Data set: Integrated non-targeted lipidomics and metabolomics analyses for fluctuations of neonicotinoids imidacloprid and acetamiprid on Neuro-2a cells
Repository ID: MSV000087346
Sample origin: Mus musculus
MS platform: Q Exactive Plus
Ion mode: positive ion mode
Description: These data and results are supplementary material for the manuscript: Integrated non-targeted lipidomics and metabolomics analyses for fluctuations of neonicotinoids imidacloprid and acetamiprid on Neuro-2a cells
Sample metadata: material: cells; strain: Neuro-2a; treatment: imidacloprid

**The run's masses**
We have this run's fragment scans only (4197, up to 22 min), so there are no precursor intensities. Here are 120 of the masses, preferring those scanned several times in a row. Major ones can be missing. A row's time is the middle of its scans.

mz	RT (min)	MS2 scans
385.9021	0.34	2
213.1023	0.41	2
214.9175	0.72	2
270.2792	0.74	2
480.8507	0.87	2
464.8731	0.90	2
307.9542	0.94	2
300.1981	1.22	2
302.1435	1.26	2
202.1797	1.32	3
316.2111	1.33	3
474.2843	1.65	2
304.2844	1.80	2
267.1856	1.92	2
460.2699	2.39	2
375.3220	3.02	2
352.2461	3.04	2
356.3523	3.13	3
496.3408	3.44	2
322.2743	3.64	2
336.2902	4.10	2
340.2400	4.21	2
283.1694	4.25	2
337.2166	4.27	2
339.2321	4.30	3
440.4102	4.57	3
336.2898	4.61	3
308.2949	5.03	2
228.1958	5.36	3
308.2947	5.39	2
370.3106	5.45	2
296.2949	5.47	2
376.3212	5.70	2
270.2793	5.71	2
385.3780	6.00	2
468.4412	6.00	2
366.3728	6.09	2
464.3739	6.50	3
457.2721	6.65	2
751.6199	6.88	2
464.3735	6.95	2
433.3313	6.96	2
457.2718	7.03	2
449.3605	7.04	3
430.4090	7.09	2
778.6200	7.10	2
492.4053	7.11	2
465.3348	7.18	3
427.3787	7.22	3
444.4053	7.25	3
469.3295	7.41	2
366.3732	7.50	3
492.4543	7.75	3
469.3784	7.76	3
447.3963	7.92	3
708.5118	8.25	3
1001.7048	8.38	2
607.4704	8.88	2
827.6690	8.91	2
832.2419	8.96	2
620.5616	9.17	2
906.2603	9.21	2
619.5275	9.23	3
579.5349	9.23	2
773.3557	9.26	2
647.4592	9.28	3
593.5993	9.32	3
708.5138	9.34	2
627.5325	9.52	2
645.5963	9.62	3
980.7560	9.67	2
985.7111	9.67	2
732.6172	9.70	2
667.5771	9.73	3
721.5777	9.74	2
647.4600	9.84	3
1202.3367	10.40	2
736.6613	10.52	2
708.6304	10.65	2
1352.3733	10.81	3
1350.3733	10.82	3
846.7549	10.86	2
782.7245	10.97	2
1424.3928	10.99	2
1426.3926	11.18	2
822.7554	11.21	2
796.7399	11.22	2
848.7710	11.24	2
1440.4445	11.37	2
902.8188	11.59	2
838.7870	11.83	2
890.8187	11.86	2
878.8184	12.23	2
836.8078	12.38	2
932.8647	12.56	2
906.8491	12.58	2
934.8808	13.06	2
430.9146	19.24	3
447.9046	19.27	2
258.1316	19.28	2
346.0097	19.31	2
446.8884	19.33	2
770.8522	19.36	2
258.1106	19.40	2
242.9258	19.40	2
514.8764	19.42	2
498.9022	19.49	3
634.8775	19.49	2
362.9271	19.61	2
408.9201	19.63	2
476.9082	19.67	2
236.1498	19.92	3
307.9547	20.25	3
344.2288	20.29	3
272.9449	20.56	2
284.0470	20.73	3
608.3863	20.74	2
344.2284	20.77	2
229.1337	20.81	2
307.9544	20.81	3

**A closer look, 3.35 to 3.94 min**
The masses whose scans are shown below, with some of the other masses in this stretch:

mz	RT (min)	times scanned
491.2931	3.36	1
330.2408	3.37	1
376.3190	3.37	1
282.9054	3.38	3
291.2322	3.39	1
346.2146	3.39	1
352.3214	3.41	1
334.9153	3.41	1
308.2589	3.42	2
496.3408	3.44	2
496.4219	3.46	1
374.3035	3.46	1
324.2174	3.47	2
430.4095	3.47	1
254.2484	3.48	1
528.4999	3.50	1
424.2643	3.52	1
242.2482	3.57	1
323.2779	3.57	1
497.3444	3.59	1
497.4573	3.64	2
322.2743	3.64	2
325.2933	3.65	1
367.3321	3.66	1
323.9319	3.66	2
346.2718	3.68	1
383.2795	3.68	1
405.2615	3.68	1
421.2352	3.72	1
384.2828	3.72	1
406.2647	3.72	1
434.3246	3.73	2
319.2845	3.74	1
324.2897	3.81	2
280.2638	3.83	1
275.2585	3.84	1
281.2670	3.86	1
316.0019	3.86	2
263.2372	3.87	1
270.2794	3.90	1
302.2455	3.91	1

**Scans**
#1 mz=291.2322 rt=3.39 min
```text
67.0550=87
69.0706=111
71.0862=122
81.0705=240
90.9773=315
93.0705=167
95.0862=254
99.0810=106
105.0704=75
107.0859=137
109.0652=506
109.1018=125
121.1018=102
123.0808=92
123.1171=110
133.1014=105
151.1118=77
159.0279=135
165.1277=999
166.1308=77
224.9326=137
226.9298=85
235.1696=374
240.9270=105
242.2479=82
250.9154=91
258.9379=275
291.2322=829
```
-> Ion formula C19H31O2+; adduct and structure open. Confidence 1.00.
Fragment ions:
  291.2322 precursor
  235.1696 C15H23O2+ (C4H8 lost)
  165.1277 C11H17O+
  151.1118 C10H15O+
  133.1014 C10H13+
  123.0808 C8H11O+
  121.1018 C9H13+
  109.1018 C8H13+
  109.0652 C7H9O+
  107.0859 C8H11+
  105.0704 C8H9+
  99.0810 C6H11O+
  95.0862 C7H11+
  93.0705 C7H9+
  81.0705 C6H9+
  71.0862 C5H11+
  69.0706 C5H9+
  67.0550 C5H7+

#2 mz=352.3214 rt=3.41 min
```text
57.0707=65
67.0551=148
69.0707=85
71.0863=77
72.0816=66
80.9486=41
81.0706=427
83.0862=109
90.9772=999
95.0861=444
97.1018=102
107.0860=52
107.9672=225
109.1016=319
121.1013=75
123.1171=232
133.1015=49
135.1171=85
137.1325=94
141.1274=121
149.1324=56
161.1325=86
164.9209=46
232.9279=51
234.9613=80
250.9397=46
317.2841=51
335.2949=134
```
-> Ion formula C22H42NO2+; adduct and structure open. Confidence 0.99.
Fragment ions:
  335.2949 C22H39O2+ (NH3 lost)
  317.2841 C22H37O+ (H2O + NH3 lost)
  161.1325 C12H17+
  149.1324 C11H17+
  141.1274 C9H17O+
  137.1325 C10H17+
  135.1171 C10H15+
  133.1015 C10H13+
  121.1013 C9H13+
  109.1016 C8H13+
  107.0860 C8H11+
  97.1018 C7H13+
  95.0861 C7H11+
  83.0862 C6H11+
  81.0706 C6H9+
  71.0863 C5H11+
  69.0707 C5H9+
  67.0551 C5H7+
  57.0707 C4H9+

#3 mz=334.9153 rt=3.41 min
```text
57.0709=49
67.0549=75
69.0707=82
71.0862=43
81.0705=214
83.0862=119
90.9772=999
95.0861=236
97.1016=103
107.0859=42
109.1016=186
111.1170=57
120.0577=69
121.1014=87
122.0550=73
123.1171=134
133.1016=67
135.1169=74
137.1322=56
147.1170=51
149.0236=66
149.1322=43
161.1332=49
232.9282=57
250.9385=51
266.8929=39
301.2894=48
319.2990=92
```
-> Small ions: 133.1016 C10H13+, 121.1014 C9H13+, 111.1170 C8H15+, 109.1016 C8H13+, 97.1016 C7H13+, 95.0861 C7H11+, 83.0862 C6H11+, 81.0705 C6H9+, 69.0707 C5H9+, 67.0549 C5H7+. No formula scored well. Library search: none.

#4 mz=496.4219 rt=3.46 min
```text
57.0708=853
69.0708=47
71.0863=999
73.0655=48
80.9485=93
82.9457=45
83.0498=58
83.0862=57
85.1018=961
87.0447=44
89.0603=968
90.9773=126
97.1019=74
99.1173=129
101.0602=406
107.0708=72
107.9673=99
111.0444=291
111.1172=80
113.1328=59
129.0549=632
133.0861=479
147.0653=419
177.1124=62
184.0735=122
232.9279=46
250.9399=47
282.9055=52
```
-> Ion formula probably C26H58NO7+. A better scan would help confirm this. Confidence 0.70.
Ranked candidates for C26H54O7 [M+NH4]+:
  3,6,9,12,15,18-Hexaoxadotriacontan-1-ol, CCCCCCCCCCCCCCOCCOCCOCCOCCOCCOCCO 0.27
  none of these 0.73
Fragment ions:
  147.0653 C6H11O4+
  129.0549 C6H9O3+
  113.1328 C8H17+
  111.1172 C8H15+
  111.0444 C6H7O2+
  107.0708 C4H11O3+
  101.0602 C5H9O2+
  99.1173 C7H15+
  97.1019 C7H13+
  87.0447 C4H7O2+
  85.1018 C6H13+
  83.0862 C6H11+
  83.0498 C5H7O+
  73.0655 C4H9O+
  71.0863 C5H11+
  69.0708 C5H9+
  57.0708 C4H9+

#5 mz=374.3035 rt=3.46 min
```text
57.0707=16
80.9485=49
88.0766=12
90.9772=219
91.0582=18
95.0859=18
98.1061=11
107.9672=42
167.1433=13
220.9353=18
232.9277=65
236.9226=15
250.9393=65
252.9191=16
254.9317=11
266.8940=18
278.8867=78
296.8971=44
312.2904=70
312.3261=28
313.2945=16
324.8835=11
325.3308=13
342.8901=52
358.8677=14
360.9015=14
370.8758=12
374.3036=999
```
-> Ion formula C22H41NNaO2+; adduct and structure open. This ion alone may not settle the call.

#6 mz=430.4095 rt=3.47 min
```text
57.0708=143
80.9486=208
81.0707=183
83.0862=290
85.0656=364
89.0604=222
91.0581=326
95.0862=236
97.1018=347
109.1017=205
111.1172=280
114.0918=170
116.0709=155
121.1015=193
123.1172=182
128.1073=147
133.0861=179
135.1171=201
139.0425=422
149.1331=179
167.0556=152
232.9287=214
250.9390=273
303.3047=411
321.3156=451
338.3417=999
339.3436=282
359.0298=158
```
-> Small ions: 149.1331 C11H17+, 135.1171 C10H15+, 128.1073 C7H14NO+, 121.1015 C9H13+, 116.0709 C5H10NO2+, 114.0918 C6H12NO+, 111.1172 C8H15+, 109.1017 C8H13+, 97.1018 C7H13+, 95.0862 C7H11+, 89.0604 C4H9O2+, 85.0656 C5H9O+, 83.0862 C6H11+, 81.0707 C6H9+, 57.0708 C4H9+. Commonly read as 89.0604 (polyethylene glycol unit), though other structures fit. No formula scored well. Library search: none.

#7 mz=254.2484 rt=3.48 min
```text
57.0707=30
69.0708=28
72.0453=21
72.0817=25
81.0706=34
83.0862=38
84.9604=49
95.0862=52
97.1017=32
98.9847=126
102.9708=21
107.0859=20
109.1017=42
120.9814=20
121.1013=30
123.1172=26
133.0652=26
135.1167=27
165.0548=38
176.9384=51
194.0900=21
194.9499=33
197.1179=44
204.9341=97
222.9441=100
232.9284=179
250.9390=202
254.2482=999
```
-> Ion formula probably C16H32NO+. May be an in-source fragment.

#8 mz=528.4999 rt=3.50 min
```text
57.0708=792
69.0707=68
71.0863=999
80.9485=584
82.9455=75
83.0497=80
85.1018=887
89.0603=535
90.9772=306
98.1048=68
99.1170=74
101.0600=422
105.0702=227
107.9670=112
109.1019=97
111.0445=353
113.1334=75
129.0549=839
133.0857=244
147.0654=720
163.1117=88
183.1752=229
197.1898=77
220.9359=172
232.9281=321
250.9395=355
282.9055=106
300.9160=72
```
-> Ion formula probably C32H66NO4+. This ion alone may not settle the call. Confidence 0.74.
Fragment ions:
  197.1898 C13H25O+
  183.1752 C12H23O+
  163.1117 C11H15O+
  147.0654 C6H11O4+
  129.0549 C6H9O3+
  113.1334 C8H17+
  111.0445 C6H7O2+
  109.1019 C8H13+
  105.0702 C8H9+
  101.0600 C5H9O2+
  99.1170 C7H15+
  85.1018 C6H13+
  83.0497 C5H7O+
  71.0863 C5H11+
  69.0707 C5H9+
  57.0708 C4H9+

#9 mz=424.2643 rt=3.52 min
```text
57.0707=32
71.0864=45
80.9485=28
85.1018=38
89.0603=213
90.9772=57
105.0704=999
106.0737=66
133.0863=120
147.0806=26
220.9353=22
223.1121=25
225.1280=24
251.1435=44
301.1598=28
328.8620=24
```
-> Small ions: 133.0863 C6H13O3+, 105.0704 C8H9+, 89.0603 C4H9O2+. Commonly read as 89.0603 (polyethylene glycol unit), though other structures fit. No formula scored well. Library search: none.

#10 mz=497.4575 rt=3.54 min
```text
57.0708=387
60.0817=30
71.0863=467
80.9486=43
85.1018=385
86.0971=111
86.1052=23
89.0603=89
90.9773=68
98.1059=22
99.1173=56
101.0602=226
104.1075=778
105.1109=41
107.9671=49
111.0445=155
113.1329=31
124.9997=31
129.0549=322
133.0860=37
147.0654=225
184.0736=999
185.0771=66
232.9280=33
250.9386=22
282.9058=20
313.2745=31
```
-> Small ions: 129.0549 C6H9O3+, 111.0445 C6H7O2+, 104.1075 C5H14NO+, 101.0602 C5H9O2+, 99.1173 C7H15+, 89.0603 C4H9O2+, 86.0971 C5H12N+, 85.1018 C6H13+, 71.0863 C5H11+, 57.0708 C4H9+. Commonly read as 104.1075 (choline), though other structures fit. No formula scored well. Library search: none.

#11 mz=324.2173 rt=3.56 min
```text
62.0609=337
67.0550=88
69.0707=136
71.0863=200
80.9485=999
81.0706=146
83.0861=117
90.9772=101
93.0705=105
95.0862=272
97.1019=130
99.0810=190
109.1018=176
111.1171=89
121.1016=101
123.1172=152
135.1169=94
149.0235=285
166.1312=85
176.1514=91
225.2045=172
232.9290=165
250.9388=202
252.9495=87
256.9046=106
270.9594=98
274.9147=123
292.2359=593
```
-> Ion formula probably C18H30NO4+. A better scan would help confirm this.

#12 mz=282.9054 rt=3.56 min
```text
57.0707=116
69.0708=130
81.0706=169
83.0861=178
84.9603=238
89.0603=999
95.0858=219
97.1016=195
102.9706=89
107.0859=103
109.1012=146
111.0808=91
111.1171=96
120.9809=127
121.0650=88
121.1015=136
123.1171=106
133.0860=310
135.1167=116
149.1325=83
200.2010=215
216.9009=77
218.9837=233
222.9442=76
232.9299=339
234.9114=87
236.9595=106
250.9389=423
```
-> Small ions: 81.0706 C6H9+, 69.0708 C5H9+, 57.0707 C4H9+. No formula scored well. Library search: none.

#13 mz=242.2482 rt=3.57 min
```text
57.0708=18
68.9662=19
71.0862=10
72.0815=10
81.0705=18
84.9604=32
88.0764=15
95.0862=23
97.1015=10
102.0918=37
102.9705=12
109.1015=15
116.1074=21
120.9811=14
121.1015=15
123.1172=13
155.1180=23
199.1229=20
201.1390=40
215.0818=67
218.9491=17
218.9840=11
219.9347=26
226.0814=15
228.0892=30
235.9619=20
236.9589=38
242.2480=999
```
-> Small ions: 116.1074 C6H14NO+, 102.0918 C5H12NO+, 97.1015 C7H13+, 88.0764 C4H10NO+, 72.0815 C4H10N+, 71.0862 C5H11+. No formula scored well. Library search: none.

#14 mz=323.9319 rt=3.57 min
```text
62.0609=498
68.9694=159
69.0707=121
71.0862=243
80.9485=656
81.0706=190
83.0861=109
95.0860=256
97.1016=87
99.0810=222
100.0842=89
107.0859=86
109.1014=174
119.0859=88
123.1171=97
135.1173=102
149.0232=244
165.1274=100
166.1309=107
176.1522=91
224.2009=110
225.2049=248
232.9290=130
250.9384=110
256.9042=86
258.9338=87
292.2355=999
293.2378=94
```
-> Small ions: 119.0859 C9H11+, 109.1014 C8H13+, 107.0859 C8H11+, 99.0810 C6H11O+, 97.1016 C7H13+, 95.0860 C7H11+, 83.0861 C6H11+, 81.0706 C6H9+, 71.0862 C5H11+, 69.0707 C5H9+, 62.0609 C2H8NO+. No formula scored well. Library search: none.

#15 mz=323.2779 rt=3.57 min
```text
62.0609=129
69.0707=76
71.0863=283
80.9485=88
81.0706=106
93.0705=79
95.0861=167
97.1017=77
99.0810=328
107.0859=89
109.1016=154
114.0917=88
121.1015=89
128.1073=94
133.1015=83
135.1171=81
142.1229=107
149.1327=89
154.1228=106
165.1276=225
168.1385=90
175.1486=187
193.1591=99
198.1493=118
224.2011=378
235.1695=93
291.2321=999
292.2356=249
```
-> C20H36NO2+; most likely C20H35NO2 as [M+H]+. No structure assigned. The selected precursor is its M+1 isotope peak. Confidence 0.73.

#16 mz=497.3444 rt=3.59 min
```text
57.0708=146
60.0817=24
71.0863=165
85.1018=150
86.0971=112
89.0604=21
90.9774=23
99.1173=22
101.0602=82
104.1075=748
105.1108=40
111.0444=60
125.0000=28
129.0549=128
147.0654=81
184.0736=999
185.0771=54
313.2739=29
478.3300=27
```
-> Ion formula probably C24H51NO7P+. The selected precursor is its M+1 isotope peak. Confidence 0.84.

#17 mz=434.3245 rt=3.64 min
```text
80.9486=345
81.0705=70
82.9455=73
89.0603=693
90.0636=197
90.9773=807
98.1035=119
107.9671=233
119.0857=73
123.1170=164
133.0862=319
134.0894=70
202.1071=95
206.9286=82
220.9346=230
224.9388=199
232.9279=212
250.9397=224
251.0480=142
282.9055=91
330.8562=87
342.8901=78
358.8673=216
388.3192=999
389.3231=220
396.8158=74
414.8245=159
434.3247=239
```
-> Small ions: 133.0862 C6H13O3+, 119.0857 C9H11+, 89.0603 C4H9O2+, 81.0705 C6H9+. Commonly read as 133.0862 (polyethylene glycol unit), 89.0603 (polyethylene glycol unit), though other structures fit. No formula scored well. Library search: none.

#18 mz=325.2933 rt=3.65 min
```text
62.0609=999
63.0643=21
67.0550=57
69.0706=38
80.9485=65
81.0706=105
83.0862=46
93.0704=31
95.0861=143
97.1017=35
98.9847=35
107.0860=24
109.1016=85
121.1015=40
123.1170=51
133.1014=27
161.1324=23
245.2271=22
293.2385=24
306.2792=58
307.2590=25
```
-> Probably NAE 18:2, C20H37NO2, as [M+H]+. The selected precursor is its M+1 isotope peak. Confidence 0.82.

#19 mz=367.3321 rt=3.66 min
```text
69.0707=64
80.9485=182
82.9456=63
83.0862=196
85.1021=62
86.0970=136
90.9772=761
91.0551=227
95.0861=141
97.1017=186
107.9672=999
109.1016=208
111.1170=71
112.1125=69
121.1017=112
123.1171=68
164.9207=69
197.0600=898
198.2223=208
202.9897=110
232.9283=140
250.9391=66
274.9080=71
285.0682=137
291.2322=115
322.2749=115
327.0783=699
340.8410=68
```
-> Losses from the precursor: C2H7N to 322.2749. Small ions: 121.1017 C9H13+, 112.1125 C7H14N+, 111.1170 C8H15+, 109.1016 C8H13+, 97.1017 C7H13+, 95.0861 C7H11+, 91.0551 C7H7+, 86.0970 C5H12N+, 85.1021 C6H13+, 83.0862 C6H11+, 69.0707 C5H9+. Commonly read as 91.0551 (benzyl or tropylium), though other structures fit. No formula scored well. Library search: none.

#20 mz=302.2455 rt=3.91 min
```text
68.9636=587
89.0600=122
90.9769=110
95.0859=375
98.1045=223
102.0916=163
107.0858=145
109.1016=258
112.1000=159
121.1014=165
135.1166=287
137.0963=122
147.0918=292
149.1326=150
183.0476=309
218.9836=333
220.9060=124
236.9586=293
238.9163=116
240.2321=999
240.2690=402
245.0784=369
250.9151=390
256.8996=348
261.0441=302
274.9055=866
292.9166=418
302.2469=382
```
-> Small ions: 149.1326 C11H17+, 137.0963 C9H13O+, 121.1014 C9H13+, 109.1016 C8H13+, 107.0858 C8H11+, 102.0916 C5H12NO+, 95.0859 C7H11+, 89.0600 C4H9O2+. No formula scored well. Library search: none.

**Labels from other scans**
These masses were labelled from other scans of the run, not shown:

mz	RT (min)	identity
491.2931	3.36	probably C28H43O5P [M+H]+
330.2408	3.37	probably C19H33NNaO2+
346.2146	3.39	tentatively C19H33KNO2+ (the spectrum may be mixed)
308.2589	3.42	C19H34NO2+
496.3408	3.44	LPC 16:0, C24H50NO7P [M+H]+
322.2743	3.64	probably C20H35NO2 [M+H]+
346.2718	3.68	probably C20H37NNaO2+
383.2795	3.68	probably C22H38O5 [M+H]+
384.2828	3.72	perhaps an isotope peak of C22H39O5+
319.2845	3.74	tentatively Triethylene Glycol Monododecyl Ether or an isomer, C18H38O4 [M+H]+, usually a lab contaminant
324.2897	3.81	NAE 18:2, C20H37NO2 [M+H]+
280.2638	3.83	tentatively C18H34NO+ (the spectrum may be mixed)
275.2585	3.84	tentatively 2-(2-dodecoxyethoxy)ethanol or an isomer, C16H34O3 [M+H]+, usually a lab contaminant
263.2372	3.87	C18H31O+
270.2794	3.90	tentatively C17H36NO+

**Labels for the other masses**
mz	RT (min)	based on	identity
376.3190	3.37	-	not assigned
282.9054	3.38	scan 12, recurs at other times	not assigned (perhaps background, or a peak's tail)
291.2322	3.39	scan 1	C19H31O2+
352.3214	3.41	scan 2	C22H42NO2+
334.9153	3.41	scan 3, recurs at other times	not assigned (perhaps background, or a peak's tail)
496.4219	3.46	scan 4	tentatively C26H58NO7+
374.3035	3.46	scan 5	probably C22H41NNaO2+
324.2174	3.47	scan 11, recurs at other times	tentatively C18H30NO4+ (perhaps background, or a peak's tail)
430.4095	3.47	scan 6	not assigned
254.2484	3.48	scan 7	tentatively C16H32NO+
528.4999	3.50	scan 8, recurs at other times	tentatively C32H66NO4+ (perhaps background, or a peak's tail)
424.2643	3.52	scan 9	not assigned
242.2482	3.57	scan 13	not assigned
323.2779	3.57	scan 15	perhaps an isotope peak of C20H36NO2+
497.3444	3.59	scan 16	perhaps an isotope peak of C24H51NO7P+
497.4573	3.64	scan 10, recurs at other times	not assigned (perhaps background, or a peak's tail)
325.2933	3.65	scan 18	perhaps an isotope peak of C20H38NO2+
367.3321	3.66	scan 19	not assigned
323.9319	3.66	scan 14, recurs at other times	not assigned (perhaps background, or a peak's tail)
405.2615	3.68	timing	probably [M+Na]+ of the molecule that gives 383.2795 (C22H38O5)
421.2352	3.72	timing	probably [M+K]+ of the molecule that gives 383.2795 (C22H38O5)
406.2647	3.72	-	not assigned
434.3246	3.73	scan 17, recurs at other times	not assigned (perhaps background, or a peak's tail)
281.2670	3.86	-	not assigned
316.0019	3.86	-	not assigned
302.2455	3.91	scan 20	not assigned

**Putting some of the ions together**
- At 3.68 min, 3 masses probably come from one molecule, C22H38O5: 383.2795 [M+H]+, 405.2615 [M+Na]+ and 421.2352 [M+K]+.